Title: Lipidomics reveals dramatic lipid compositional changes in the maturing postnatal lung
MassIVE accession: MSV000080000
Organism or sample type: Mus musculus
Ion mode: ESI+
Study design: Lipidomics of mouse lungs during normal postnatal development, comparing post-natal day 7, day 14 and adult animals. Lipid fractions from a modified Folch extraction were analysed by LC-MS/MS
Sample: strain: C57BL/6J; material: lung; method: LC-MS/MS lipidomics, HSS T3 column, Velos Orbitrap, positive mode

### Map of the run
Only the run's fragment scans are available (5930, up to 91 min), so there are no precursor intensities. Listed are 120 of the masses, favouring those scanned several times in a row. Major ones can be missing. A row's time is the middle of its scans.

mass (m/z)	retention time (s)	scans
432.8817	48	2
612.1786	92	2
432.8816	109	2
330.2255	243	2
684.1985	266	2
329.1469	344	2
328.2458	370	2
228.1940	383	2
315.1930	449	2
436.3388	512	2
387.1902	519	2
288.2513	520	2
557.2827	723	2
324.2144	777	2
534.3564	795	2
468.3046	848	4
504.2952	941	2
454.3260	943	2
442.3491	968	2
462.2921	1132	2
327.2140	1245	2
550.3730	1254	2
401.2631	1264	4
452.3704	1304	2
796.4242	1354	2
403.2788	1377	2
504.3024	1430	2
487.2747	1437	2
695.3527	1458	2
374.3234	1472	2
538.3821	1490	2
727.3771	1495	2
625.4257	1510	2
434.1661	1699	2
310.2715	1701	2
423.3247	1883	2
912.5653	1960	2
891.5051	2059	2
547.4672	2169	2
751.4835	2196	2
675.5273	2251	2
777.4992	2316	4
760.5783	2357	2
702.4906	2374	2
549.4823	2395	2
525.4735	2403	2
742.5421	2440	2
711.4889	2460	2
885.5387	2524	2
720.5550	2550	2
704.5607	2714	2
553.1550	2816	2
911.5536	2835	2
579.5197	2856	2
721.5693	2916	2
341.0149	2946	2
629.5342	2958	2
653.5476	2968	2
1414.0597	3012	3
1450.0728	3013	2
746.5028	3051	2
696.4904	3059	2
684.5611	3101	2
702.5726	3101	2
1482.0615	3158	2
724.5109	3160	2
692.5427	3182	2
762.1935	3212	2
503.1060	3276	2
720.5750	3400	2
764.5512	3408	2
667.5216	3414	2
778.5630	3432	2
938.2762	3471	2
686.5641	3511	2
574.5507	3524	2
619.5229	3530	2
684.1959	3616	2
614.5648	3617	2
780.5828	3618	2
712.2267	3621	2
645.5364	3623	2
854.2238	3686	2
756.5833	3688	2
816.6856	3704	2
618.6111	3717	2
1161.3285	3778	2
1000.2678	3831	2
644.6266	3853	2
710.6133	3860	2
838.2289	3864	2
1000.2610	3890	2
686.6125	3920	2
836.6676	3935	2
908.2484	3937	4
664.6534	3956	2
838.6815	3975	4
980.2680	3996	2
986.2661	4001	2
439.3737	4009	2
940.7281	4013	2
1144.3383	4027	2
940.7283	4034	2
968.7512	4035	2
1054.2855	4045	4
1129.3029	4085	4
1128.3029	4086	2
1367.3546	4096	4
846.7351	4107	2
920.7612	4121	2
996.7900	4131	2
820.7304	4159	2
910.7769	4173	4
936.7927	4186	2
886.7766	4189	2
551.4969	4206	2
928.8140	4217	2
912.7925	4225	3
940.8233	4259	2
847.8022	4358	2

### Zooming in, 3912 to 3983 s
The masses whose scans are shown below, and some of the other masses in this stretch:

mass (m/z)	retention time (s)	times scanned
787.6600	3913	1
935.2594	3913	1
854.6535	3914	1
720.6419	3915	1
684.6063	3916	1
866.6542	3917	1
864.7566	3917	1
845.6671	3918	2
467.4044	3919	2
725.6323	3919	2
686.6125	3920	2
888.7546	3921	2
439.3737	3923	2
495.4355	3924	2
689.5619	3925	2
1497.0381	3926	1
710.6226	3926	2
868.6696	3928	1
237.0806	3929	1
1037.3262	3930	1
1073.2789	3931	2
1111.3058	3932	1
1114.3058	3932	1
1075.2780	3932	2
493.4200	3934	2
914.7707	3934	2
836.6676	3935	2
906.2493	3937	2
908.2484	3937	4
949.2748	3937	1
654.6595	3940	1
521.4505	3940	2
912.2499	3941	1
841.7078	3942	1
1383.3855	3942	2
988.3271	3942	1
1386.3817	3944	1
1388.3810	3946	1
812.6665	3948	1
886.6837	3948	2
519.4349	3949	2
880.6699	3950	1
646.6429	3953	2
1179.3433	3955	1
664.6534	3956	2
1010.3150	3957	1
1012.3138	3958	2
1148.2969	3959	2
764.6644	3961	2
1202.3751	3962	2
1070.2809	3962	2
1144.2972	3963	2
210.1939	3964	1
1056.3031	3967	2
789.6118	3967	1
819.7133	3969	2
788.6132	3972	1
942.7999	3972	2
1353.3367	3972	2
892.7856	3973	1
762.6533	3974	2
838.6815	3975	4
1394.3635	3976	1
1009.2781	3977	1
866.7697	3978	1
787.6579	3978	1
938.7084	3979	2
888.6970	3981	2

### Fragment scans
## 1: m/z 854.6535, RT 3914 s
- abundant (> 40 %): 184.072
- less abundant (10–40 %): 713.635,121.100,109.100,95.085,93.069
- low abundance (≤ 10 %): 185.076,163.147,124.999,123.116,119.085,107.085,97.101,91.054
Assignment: Level 4: C49H93NO8P+.
Annotated peaks:
184.072 C5H15NO4P+
163.147 C12H19+
124.999 C2H6O4P+
123.116 C9H15+
121.100 C9H13+
119.085 C9H11+
109.100 C8H13+
107.085 C8H11+
97.101 C7H13+
95.085 C7H11+
93.069 C7H9+
91.054 C7H7+

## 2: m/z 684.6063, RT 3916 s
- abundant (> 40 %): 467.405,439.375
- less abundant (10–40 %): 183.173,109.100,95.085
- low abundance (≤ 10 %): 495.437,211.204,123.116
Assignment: [M+NH4]+ of TG 38:0, C41H78O6 (rule-based lipid annotation). Only the total of carbons and double bonds is known.
Annotated peaks:
495.437 C31H59O4+
467.405 C29H55O4+
439.375 C27H51O4+
211.204 C14H27O+
183.173 C12H23O+
123.116 C9H15+
109.100 C8H13+
95.085 C7H11+

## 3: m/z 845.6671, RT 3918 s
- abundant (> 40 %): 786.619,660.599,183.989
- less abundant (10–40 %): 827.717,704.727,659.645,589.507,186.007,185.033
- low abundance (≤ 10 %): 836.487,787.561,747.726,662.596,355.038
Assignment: Best ion formula, uncertain: C47H94N2O8P+.
Annotated peaks:
660.599 C39H83NO4P+
186.007 C7H7O4P+•

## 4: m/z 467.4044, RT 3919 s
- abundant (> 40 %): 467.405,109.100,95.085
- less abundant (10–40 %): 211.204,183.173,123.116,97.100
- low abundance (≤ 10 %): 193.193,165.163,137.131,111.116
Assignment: Best ion formula, uncertain: C29H55O4+.
Annotated peaks:
467.405 C29H55O4+ precursor
211.204 C14H27O+
193.193 C14H25+
183.173 C12H23O+
165.163 C12H21+
137.131 C10H17+
123.116 C9H15+
111.116 C8H15+
109.100 C8H13+
97.100 C7H13+
95.085 C7H11+

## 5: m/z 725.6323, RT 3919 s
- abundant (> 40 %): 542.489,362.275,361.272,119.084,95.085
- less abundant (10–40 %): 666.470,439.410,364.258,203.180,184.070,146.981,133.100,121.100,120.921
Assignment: Low-mass fragments fit 133.100 C10H13+, 121.100 C9H13+, 119.084 C9H11+, 95.085 C7H11+.

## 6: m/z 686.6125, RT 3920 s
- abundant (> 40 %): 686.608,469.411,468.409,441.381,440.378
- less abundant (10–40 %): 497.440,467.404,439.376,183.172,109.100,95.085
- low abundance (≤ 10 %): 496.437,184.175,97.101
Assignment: Low-mass fragments fit 109.100 C8H13+, 97.101 C7H13+, 95.085 C7H11+.

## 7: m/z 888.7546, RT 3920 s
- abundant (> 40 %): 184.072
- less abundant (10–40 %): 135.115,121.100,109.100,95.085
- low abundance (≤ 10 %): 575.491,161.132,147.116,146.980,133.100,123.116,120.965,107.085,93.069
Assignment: Low-mass fragments fit 161.132 C12H17+, 147.116 C11H15+, 135.115 C10H15+, 133.100 C10H13+, 123.116 C9H15+, 121.100 C9H13+, 109.100 C8H13+, 107.085 C8H11+, 95.085 C7H11+, 93.069 C7H9+.

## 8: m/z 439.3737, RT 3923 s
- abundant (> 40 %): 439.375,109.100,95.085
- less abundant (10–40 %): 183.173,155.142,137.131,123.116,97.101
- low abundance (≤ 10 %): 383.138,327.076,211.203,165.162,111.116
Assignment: Best ion formula, uncertain: C27H51O4+. Class: Glycerolipids. Possibly formed in the source.
Annotated peaks:
439.375 C27H51O4+ precursor
211.203 C14H27O+
183.173 C12H23O+
165.162 C12H21+
155.142 C10H19O+
137.131 C10H17+
123.116 C9H15+
111.116 C8H15+
109.100 C8H13+
97.101 C7H13+
95.085 C7H11+

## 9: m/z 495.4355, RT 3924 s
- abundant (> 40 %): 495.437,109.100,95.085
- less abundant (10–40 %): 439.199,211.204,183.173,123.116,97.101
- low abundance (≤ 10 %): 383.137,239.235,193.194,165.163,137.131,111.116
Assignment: Best ion formula, uncertain: C31H59O4+.
Annotated peaks:
495.437 C31H59O4+ precursor
239.235 C16H31O+
211.204 C14H27O+
193.194 C14H25+
183.173 C12H23O+
165.163 C12H21+
137.131 C10H17+
123.116 C9H15+
111.116 C8H15+
109.100 C8H13+
97.101 C7H13+
95.085 C7H11+

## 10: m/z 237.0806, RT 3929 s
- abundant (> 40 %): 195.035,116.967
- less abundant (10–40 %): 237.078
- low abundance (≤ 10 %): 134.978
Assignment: Likely inorganic or metal-containing ion.

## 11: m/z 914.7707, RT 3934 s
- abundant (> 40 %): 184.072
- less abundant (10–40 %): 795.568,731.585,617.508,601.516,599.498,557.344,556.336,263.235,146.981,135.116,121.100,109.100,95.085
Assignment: Low-mass fragments fit 135.116 C10H15+, 121.100 C9H13+, 109.100 C8H13+, 95.085 C7H11+.

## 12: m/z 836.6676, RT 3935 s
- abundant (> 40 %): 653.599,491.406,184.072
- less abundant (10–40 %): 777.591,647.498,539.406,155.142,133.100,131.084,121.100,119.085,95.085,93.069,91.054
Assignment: [M+NH4]+ of TG 50:8, C53H86O6 (rule-based lipid annotation).
Annotated peaks:
653.599 C48H77+
647.498 C43H67O4+
539.406 C35H55O4+
491.406 C31H55O4+
155.142 C10H19O+
133.100 C10H13+
131.084 C10H11+
121.100 C9H13+
119.085 C9H11+
95.085 C7H11+
93.069 C7H9+
91.054 C7H7+

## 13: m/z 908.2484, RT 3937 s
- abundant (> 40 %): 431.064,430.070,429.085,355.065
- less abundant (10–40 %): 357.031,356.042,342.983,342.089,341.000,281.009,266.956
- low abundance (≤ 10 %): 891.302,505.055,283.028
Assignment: Likely siloxane background ion. This scan alone may not settle the call.

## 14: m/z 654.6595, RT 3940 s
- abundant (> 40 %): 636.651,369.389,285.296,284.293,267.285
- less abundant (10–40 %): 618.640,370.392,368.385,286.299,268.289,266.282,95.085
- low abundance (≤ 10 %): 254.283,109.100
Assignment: Precursor loses H2O to 636.651, 2 H2O to 618.640. Low-mass fragments fit 109.100 C8H13+, 95.085 C7H11+.

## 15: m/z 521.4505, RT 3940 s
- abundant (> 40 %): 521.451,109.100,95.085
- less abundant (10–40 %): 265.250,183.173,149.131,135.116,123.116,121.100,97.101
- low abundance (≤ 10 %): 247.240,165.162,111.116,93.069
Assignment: Likely formula C33H62O5 ([M+H-H2O]+, ion C33H61O4+). Class: Glycerolipids.
Annotated peaks:
521.451 C33H61O4+ precursor
265.250 C18H33O+
247.240 C18H31+
183.173 C12H23O+
165.162 C12H21+
149.131 C11H17+
135.116 C10H15+
123.116 C9H15+
121.100 C9H13+
111.116 C8H15+
109.100 C8H13+
97.101 C7H13+
95.085 C7H11+
93.069 C7H9+

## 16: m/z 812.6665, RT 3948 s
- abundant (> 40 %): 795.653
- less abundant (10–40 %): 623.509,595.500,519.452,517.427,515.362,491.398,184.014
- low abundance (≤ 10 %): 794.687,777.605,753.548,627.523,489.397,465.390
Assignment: Best ion formula, uncertain: C51H90NO6+. This scan alone may not settle the call.

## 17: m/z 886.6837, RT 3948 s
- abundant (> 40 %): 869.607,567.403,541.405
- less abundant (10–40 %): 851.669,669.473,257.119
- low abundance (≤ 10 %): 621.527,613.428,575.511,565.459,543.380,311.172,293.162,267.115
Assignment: Ion formula C57H92NO6+; adduct and structure open. Class: Glycerolipids. This scan alone may not settle the call.
Annotated peaks:
851.669 C57H89NO4+•
669.473 C44H63NO4+•
565.459 C38H61O3+
543.380 C37H51O3+
267.115 C21H15+
257.119 C19H15N+•

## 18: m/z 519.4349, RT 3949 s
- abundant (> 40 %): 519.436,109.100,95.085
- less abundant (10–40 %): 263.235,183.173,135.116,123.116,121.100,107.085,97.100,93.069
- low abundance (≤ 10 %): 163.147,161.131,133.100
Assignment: Likely formula C33H60O5 ([M+H-H2O]+, ion C33H59O4+). Class: Glycerolipids.
Annotated peaks:
519.436 C33H59O4+ precursor
263.235 C18H31O+
183.173 C12H23O+
163.147 C12H19+
161.131 C12H17+
135.116 C10H15+
133.100 C10H13+
123.116 C9H15+
121.100 C9H13+
109.100 C8H13+
107.085 C8H11+
97.100 C7H13+
95.085 C7H11+
93.069 C7H9+

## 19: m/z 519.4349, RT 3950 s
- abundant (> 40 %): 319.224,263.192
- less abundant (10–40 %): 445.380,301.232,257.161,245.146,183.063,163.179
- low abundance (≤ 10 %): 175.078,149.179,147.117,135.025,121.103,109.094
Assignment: Ion formula C33H59O4+; adduct and structure open. This scan alone may not settle the call.

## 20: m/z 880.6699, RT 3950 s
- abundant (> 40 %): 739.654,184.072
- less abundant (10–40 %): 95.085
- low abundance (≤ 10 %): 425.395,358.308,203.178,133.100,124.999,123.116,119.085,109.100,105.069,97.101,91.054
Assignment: Ion formula C51H95NO8P+; adduct and structure open. Class: Glycerophospholipids.
Annotated peaks:
739.654 C49H87O4+
425.395 C27H53O3+
358.308 C24H40NO+
203.178 C15H23+
184.072 C5H15NO4P+
133.100 C10H13+
124.999 C2H6O4P+
123.116 C9H15+
119.085 C9H11+
109.100 C8H13+
105.069 C8H9+
97.101 C7H13+
95.085 C7H11+
91.054 C7H7+

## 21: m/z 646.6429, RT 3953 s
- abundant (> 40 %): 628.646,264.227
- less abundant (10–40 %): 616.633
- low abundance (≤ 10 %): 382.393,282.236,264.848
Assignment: Ion formula C43H84NO2+; adduct and structure open. This scan alone may not settle the call. Some main peaks are unassigned, so the spectrum may be mixed.

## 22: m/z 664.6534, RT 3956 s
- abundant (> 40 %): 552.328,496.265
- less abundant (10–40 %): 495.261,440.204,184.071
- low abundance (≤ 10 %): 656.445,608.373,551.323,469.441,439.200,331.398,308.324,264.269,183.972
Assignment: Best ion formula, uncertain: C43H86NO3+. Some main peaks are unassigned, so the spectrum may be mixed.

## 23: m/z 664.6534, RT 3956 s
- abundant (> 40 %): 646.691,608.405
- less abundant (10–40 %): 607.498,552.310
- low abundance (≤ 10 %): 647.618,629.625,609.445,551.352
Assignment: Ion formula C43H86NO3+; adduct and structure open. This scan alone may not settle the call. Some main peaks are unassigned, so the spectrum may be mixed.

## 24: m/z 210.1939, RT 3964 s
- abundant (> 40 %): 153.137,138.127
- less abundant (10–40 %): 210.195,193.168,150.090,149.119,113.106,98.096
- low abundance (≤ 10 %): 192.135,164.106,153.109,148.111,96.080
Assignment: Likely formula C12H23N3 ([M+H]+, ion C12H24N3+).
Annotated peaks:
210.195 C12H24N3+ precursor
193.168 C12H21N2+
153.137 C9H17N2+
149.119 C10H15N+•
138.127 C9H16N+
113.106 C6H13N2+
98.096 C6H12N+
96.080 C6H10N+

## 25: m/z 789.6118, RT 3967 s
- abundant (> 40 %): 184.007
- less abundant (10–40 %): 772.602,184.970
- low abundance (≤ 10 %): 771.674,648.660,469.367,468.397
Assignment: Best ion formula, uncertain: C44H87NO8P+. The selected precursor is its M+1 isotope peak.

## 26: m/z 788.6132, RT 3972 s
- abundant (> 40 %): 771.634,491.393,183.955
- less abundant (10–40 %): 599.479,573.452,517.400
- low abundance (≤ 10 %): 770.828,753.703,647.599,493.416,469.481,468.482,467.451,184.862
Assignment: Best ion formula, uncertain: C44H87NO8P+. This scan alone may not settle the call.
Annotated peaks:
517.400 C29H58O5P+

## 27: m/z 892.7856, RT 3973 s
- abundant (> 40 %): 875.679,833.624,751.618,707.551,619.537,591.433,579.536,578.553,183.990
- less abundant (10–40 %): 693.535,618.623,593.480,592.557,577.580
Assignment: Best ion formula, uncertain: C55H106NO7+. This scan alone may not settle the call. Some main peaks are unassigned, so the spectrum may be mixed.

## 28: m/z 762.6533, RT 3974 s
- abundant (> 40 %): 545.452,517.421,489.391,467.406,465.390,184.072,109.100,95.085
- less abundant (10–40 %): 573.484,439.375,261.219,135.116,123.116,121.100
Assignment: [M+NH4]+ of TG 44:3, C47H84O6 (rule-based lipid annotation). Only the total of carbons and double bonds is known.
Annotated peaks:
573.484 C37H65O4+
545.452 C35H61O4+
517.421 C33H57O4+
489.391 C31H53O4+
467.406 C29H55O4+
465.390 C29H53O4+
439.375 C27H51O4+
261.219 C18H29O+
135.116 C10H15+
123.116 C9H15+
121.100 C9H13+
109.100 C8H13+
95.085 C7H11+

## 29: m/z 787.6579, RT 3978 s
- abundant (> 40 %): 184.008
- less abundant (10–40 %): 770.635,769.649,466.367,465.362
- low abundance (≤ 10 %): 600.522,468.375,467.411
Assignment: Precursor loses NH3 to 770.635, H2O to 769.649.

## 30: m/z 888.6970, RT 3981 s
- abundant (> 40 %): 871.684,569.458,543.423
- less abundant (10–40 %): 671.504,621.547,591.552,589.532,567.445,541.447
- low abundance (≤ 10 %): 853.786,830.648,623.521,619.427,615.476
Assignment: Best ion formula, uncertain: C57H94NO6+.
Annotated peaks:
623.521 C38H71O6+
615.476 C42H63O3+
589.532 C42H69O+
567.445 C33H61NO6+•
543.423 C34H57NO4+•
541.447 C35H59NO3+•

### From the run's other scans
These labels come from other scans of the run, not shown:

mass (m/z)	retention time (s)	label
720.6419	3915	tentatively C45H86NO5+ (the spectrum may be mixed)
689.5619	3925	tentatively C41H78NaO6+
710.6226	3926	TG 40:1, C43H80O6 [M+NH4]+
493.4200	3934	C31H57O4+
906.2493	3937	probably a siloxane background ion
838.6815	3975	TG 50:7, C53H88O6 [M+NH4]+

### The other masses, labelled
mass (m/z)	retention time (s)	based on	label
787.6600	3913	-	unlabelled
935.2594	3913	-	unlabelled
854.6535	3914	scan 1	C49H93NO8P+
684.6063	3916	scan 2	TG 38:0, C41H78O6 [M+NH4]+
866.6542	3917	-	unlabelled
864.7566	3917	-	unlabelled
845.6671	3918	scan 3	tentatively C47H94N2O8P+
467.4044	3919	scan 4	tentatively C29H55O4+
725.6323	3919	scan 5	unlabelled
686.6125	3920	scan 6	unlabelled
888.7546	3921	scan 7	unlabelled
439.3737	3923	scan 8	tentatively C27H51O4+
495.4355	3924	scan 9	tentatively C31H59O4+
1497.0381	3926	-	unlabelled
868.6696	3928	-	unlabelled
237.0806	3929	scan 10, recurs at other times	probably an inorganic or metal-containing ion (perhaps background, or a peak's tail)
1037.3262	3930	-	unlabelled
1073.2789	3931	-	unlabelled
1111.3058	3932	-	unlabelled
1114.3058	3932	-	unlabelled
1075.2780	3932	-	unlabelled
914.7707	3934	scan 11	unlabelled
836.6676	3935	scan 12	TG 50:8, C53H86O6 [M+NH4]+
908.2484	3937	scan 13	probably a siloxane background ion
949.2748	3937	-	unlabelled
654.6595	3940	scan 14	unlabelled
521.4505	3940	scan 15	probably C33H62O5 [M+H-H2O]+
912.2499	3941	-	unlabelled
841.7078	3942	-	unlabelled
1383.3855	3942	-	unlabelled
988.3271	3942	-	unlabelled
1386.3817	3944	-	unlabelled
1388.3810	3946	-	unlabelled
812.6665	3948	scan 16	tentatively C51H90NO6+
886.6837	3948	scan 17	probably C57H92NO6+
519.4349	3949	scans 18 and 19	probably C33H60O5 [M+H-H2O]+
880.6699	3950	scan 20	C51H95NO8P+
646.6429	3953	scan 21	probably C43H84NO2+ (the spectrum may be mixed)
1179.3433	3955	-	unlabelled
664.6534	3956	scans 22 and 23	tentatively C43H86NO3+ (the spectrum may be mixed)
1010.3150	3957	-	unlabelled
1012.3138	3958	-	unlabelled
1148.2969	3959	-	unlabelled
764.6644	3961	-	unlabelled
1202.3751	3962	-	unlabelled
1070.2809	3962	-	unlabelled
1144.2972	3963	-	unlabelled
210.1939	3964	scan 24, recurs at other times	probably C12H23N3 [M+H]+ (perhaps background, or a peak's tail)
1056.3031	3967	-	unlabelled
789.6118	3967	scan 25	perhaps an isotope peak of C44H87NO8P+
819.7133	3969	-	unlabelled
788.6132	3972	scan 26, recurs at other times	tentatively C44H87NO8P+ (perhaps background, or a peak's tail)
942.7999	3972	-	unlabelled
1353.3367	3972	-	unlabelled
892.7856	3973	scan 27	tentatively C55H106NO7+ (the spectrum may be mixed)
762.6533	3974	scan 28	TG 44:3, C47H84O6 [M+NH4]+
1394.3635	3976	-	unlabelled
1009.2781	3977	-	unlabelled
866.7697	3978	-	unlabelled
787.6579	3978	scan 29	unlabelled
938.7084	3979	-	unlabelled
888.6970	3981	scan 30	tentatively C57H94NO6+